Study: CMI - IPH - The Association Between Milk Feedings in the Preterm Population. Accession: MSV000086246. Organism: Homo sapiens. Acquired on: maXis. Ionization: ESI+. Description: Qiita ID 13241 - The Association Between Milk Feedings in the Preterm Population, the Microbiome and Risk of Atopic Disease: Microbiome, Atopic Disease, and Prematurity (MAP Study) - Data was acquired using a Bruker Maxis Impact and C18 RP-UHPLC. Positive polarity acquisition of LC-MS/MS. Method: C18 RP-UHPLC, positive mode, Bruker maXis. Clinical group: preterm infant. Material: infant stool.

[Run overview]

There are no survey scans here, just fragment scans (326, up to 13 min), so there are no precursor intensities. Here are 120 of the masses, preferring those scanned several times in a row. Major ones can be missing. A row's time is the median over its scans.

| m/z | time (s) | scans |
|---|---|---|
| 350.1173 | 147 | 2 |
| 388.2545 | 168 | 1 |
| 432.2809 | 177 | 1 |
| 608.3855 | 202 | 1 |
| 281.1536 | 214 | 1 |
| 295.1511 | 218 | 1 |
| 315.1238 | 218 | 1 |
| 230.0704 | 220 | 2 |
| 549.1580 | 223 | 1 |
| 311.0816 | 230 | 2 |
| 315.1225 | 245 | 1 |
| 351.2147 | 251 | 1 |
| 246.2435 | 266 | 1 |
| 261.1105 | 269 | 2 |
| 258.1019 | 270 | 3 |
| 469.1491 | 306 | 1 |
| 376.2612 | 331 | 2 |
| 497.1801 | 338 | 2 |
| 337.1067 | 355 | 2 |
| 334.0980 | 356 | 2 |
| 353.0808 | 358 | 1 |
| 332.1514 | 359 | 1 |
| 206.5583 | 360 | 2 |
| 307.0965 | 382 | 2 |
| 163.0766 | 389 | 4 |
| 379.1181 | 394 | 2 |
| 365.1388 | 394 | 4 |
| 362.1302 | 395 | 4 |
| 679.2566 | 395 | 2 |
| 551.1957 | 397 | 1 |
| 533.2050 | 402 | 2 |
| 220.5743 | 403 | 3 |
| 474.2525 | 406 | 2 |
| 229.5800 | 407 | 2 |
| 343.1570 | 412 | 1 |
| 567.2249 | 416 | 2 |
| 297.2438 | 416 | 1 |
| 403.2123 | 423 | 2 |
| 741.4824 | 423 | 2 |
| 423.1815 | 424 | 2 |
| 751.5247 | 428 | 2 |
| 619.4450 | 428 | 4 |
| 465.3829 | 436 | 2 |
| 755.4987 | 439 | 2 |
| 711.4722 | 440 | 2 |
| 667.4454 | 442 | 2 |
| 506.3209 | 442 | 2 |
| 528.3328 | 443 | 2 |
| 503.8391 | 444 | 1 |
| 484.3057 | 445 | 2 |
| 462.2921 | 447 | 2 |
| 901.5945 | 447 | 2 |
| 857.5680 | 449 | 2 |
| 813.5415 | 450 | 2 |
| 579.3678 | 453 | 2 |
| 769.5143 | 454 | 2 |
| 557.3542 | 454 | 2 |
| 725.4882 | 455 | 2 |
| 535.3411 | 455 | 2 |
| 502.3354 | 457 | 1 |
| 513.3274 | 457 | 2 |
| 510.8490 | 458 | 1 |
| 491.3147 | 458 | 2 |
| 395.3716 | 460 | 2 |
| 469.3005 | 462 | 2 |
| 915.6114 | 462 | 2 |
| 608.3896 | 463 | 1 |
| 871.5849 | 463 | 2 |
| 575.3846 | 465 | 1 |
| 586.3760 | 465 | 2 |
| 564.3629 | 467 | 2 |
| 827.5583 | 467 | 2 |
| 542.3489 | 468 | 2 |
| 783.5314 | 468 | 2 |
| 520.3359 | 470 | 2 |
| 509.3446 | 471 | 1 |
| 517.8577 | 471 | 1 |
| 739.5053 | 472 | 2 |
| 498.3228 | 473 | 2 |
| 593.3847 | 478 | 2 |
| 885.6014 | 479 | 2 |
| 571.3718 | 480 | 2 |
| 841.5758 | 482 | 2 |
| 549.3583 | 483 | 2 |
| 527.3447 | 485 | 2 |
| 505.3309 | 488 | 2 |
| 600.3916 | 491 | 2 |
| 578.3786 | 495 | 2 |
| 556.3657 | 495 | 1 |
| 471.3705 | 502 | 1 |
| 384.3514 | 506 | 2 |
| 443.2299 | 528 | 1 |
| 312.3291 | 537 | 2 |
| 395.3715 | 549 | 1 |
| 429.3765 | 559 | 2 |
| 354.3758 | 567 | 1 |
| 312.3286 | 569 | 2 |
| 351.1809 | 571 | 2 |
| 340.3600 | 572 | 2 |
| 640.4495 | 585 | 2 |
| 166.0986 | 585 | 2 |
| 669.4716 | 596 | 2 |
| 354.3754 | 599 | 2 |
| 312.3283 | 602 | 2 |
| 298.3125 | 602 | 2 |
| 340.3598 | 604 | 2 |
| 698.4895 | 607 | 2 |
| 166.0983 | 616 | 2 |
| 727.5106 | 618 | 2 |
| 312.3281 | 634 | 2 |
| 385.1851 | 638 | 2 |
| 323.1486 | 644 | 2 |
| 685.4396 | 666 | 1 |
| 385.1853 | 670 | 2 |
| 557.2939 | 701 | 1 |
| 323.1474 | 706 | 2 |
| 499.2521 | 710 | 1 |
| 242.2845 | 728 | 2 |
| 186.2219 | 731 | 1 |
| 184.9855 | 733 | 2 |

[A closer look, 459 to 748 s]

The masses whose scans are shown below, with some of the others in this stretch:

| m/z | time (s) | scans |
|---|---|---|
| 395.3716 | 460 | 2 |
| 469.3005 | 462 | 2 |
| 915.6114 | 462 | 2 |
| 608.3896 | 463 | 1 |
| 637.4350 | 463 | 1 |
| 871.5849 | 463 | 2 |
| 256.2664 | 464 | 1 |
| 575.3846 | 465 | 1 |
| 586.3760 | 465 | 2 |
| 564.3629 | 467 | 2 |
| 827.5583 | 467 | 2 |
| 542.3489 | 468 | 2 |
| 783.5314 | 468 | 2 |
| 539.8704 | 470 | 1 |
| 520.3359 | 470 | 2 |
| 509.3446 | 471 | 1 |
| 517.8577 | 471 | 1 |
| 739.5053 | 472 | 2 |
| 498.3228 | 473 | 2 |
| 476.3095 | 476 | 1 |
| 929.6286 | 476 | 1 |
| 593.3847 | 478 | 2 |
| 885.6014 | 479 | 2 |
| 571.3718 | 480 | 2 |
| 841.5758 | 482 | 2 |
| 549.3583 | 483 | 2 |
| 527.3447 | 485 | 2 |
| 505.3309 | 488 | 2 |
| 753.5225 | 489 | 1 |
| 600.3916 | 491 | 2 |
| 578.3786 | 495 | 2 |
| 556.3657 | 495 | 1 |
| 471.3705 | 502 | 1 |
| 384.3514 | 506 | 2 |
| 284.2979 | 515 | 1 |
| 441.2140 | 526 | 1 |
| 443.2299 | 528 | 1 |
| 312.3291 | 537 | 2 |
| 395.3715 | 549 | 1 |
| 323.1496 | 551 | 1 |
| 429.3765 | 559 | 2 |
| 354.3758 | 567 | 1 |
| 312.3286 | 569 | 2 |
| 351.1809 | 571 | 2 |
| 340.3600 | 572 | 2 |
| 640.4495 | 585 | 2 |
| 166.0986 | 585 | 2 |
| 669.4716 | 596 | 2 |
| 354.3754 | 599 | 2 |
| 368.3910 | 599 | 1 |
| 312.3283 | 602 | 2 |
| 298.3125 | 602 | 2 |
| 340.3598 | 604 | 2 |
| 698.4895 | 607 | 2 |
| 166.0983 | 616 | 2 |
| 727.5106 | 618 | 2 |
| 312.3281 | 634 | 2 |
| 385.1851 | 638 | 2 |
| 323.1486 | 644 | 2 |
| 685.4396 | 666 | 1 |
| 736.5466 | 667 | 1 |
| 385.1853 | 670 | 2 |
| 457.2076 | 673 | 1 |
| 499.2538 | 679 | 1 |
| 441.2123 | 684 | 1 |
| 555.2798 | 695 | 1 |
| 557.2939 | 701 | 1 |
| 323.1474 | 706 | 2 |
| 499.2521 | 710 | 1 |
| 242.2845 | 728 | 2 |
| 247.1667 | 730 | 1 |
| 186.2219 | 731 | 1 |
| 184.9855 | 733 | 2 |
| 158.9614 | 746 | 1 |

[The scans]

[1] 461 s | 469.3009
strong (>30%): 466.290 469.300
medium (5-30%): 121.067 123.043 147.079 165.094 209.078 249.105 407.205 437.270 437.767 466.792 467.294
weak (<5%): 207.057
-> Unassigned.

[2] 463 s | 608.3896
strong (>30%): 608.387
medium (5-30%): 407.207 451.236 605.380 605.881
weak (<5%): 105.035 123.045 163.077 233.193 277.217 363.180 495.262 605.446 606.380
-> No confident match or formula.

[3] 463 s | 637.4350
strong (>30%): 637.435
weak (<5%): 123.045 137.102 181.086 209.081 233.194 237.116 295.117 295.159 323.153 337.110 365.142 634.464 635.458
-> Unknown.

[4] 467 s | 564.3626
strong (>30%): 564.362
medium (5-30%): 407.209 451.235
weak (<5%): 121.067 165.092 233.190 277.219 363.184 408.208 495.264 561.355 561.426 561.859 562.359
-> Fragments with one fitting formula: 165.092 C10H13O2+.

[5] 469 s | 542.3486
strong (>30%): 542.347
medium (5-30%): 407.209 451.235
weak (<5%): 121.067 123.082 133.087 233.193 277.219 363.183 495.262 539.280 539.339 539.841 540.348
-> No confident match or formula.

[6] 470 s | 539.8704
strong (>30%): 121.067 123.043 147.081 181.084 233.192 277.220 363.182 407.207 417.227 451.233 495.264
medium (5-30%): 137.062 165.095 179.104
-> No confident match or formula.

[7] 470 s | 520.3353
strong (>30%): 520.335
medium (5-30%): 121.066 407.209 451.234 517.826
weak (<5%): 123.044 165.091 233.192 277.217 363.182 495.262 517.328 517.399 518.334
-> No confident match or formula.

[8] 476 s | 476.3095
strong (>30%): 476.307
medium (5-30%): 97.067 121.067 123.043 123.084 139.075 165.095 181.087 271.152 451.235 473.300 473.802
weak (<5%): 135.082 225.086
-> No annotation.

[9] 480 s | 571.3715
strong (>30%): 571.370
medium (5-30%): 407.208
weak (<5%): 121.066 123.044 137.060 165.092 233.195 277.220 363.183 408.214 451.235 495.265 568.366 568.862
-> Fragments with one fitting formula: 165.092 C10H13O2+.

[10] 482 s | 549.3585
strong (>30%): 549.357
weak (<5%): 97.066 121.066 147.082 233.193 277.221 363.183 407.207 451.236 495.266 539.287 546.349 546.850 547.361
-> Fragments with one fitting formula: 97.066 C6H9O+.

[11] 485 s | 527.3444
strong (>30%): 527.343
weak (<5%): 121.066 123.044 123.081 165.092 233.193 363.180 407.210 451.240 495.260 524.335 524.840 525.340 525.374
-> Fragments with one fitting formula: 123.081 C8H11O+.

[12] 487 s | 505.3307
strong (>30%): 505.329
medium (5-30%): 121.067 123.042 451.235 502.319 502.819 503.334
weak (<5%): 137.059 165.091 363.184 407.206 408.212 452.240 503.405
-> No annotation.

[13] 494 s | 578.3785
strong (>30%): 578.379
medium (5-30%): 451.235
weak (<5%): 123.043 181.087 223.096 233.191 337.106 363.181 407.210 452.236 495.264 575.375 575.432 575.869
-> Not annotated.

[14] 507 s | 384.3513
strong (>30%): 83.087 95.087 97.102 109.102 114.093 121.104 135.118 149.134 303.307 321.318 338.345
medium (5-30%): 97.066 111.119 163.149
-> Losses from the precursor: CH2O2 to 338.345. Fragments with one fitting formula: 163.149 C12H19+, 109.102 C8H13+.

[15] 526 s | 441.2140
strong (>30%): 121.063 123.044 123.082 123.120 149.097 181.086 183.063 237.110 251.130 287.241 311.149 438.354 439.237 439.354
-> Unknown.

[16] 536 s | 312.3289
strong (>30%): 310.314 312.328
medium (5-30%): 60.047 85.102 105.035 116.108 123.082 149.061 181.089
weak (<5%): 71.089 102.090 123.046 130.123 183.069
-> Fragments with one fitting formula: 116.108 C6H14NO+, 85.102 C6H13+.

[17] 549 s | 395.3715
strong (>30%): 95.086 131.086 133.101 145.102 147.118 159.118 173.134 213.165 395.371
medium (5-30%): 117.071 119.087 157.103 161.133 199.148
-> Fragments with one fitting formula: 147.118 C11H15+, 145.102 C11H13+, 133.101 C10H13+, 131.086 C10H11+, 95.086 C7H11+.

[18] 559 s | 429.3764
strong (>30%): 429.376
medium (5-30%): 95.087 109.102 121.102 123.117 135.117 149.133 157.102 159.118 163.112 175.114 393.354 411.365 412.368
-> Losses from the precursor: H2O to 411.365, 2 H2O to 393.354. Fragments with one fitting formula: 163.112 C11H15O+, 149.133 C11H17+, 135.117 C10H15+, 123.117 C9H15+, 109.102 C8H13+.

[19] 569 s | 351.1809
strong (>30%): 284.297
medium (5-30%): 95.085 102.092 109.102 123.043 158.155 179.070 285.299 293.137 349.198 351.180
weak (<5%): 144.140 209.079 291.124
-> Tentative composition C19H27O6+. This spectrum alone may not be enough to confirm it. Much of the strong signal is not assigned to this ion.

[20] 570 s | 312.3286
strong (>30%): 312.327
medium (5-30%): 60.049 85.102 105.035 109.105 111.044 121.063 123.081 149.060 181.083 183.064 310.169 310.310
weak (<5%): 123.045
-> No annotation.

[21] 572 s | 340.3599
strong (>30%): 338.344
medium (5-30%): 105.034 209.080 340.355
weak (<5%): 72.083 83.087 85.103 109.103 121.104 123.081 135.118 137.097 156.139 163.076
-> Tentative composition C22H46NO+. This spectrum alone may not be enough to confirm it.

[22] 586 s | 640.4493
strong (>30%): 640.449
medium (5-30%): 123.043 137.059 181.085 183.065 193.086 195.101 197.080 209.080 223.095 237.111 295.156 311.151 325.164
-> Not annotated.

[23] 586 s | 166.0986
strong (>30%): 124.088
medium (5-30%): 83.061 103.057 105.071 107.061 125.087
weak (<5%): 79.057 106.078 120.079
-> C8H12N3O+; most likely C8H11N3O as [M+H]+. No structure assigned.

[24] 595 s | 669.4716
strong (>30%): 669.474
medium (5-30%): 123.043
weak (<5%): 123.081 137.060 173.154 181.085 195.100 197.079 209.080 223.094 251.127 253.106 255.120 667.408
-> Fragments with one fitting formula: 173.154 C10H21O2+, 123.081 C8H11O+.

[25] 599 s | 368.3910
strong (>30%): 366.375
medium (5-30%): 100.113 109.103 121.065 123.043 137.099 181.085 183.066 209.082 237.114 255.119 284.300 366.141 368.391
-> Ranked ion formulas (unconfirmed): C24H50NO+, score 0.18. Fragments with one fitting formula: 100.113 C6H14N+.

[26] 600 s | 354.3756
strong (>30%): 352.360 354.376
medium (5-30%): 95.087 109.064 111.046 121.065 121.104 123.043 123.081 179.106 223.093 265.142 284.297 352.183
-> Ion formula C23H48NO+; adduct and structure open. This scan alone may not settle the call.

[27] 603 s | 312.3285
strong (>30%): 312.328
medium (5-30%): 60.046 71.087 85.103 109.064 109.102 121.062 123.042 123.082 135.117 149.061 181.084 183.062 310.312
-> Tentative composition C20H42NO+. This scan alone may not settle the call.

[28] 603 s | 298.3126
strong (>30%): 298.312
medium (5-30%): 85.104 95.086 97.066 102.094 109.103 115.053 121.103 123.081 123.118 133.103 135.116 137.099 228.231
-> Tentative composition C19H40NO+. This scan alone may not settle the call.

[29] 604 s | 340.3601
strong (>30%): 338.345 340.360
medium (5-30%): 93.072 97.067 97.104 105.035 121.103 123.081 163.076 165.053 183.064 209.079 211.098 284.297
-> Losses from the precursor: C4H8 to 284.297. Fragments with one fitting formula: 123.081 C8H11O+.

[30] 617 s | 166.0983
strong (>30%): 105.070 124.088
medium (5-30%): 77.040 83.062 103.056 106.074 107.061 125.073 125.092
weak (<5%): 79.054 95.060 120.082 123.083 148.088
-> Tentative composition C8H12N3O+.

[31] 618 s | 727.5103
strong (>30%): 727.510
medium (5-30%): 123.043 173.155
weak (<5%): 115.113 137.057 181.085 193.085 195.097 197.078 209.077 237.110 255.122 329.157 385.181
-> Fragments with one fitting formula: 115.113 C7H15O+.

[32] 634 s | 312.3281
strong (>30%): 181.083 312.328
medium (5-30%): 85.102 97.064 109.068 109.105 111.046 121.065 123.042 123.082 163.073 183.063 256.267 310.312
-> Tentative composition C20H42NO+. This scan alone may not settle the call.

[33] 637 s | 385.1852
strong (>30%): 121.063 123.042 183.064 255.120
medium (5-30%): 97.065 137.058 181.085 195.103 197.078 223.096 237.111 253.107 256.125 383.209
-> Tentative composition C17H30NaO8+. Confidence 0.60.

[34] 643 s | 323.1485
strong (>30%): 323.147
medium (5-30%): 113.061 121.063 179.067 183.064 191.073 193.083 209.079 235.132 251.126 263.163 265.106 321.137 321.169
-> Tentative composition C15H24NaO6+. This spectrum alone may not be enough to confirm it. Confidence 0.70.

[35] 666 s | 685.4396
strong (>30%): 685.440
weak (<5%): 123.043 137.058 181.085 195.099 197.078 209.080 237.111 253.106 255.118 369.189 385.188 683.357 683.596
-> Tentative composition C42H63NaO4P+. This ion alone may not settle the call.

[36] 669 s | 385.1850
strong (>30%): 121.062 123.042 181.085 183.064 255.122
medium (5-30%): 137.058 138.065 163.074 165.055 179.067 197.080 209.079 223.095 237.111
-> Tentative composition C17H30NaO8+. Confidence 0.60.

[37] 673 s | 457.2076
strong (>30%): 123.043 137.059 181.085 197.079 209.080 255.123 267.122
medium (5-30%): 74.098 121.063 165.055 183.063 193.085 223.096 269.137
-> Ranked ion formulas (unconfirmed): C23H29N4O6+, score 0.10.

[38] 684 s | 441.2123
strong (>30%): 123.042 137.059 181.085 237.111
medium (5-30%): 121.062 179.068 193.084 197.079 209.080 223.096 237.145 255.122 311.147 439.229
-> Ranked ion formulas (unconfirmed): C23H29N4O5+, score 0.11.

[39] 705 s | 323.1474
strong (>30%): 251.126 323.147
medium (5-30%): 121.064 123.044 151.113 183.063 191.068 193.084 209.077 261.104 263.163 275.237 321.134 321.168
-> Tentative composition C17H23O6+. This scan alone may not settle the call.

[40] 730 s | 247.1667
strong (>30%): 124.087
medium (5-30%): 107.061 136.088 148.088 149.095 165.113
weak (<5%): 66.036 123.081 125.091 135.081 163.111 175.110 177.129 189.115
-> Tentative composition C12H19N6+. Confidence 0.74.

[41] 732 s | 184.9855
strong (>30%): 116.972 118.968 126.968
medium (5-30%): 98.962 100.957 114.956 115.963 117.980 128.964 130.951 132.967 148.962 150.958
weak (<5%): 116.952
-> Likely inorganic or metal-containing ion. Confidence 0.80.

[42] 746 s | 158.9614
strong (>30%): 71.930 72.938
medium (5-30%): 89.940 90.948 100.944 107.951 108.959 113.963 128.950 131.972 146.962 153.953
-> Likely salt cluster ion. Confidence 0.80.

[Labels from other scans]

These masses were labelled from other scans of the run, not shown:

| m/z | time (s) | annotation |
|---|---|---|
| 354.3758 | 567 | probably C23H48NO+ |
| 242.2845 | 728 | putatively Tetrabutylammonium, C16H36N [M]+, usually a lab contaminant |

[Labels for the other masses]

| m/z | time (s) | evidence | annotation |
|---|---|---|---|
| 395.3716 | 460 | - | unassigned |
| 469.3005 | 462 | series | probably an ethoxylated polymer, one of a series with steps of C2H4O |
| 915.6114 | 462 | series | probably an ethoxylated polymer, one of a series with steps of C2H4O |
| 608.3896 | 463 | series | probably an ethoxylated polymer, one of a series with steps of C2H4O |
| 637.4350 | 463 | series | probably an ethoxylated polymer, one of a series with steps of C2H4O |
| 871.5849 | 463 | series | probably an ethoxylated polymer, one of a series with steps of C2H4O |
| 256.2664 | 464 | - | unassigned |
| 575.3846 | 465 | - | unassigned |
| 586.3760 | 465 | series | probably an ethoxylated polymer, one of a series with steps of C2H4O |
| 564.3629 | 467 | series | probably an ethoxylated polymer, one of a series with steps of C2H4O |
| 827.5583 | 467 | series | probably an ethoxylated polymer, one of a series with steps of C2H4O |
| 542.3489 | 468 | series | probably an ethoxylated polymer, one of a series with steps of C2H4O |
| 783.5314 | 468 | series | probably an ethoxylated polymer, one of a series with steps of C2H4O |
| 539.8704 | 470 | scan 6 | unassigned |
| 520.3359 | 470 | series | probably an ethoxylated polymer, one of a series with steps of C2H4O |
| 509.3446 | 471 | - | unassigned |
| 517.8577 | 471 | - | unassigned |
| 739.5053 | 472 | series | probably an ethoxylated polymer, one of a series with steps of C2H4O |
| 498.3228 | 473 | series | probably an ethoxylated polymer, one of a series with steps of C2H4O |
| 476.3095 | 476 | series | probably an ethoxylated polymer, one of a series with steps of C2H4O |
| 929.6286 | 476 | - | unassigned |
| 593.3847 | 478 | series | probably an ethoxylated polymer, one of a series with steps of C2H4O |
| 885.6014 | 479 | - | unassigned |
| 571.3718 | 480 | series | probably an ethoxylated polymer, one of a series with steps of C2H4O |
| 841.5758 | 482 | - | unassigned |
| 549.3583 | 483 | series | probably an ethoxylated polymer, one of a series with steps of C2H4O |
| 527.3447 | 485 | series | probably an ethoxylated polymer, one of a series with steps of C2H4O |
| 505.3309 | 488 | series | probably an ethoxylated polymer, one of a series with steps of C2H4O |
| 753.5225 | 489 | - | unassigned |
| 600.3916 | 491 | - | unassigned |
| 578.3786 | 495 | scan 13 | unassigned |
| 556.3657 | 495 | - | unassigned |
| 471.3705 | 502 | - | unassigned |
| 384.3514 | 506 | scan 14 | unassigned |
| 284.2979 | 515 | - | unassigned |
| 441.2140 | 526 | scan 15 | unassigned |
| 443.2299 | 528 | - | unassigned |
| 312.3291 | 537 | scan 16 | unassigned |
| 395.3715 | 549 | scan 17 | unassigned |
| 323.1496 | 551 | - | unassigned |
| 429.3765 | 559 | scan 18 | unassigned |
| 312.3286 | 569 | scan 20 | unassigned |
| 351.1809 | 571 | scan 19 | tentatively C19H27O6+ (the spectrum may be mixed) |
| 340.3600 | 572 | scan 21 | tentatively C22H46NO+ |
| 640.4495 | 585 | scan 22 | unassigned |
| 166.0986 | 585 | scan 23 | probably C8H11N3O [M+H]+ |
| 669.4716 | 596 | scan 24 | unassigned |
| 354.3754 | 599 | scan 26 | probably C23H48NO+ |
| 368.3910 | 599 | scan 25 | unassigned |
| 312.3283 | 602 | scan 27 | tentatively C20H42NO+ |
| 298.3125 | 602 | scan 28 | tentatively C19H40NO+ |
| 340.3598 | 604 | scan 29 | unassigned |
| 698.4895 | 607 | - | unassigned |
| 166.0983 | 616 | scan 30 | tentatively C8H12N3O+ |
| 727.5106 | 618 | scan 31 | unassigned |
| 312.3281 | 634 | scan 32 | tentatively C20H42NO+ |
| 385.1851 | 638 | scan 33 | tentatively C17H30NaO8+ |
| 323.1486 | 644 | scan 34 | tentatively C15H24NaO6+ |
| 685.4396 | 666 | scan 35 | tentatively C42H63NaO4P+ |
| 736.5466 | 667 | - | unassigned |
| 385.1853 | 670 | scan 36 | tentatively C17H30NaO8+ |
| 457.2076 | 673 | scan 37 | unassigned |
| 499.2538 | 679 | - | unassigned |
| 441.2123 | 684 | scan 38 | unassigned |
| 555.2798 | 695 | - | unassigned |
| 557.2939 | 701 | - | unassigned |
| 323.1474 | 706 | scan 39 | tentatively C17H23O6+ |
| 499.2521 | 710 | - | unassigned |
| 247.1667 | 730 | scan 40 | tentatively C12H19N6+ |
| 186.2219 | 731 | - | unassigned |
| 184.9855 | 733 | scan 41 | probably an inorganic or metal-containing ion |
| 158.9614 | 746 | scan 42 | probably a salt cluster ion |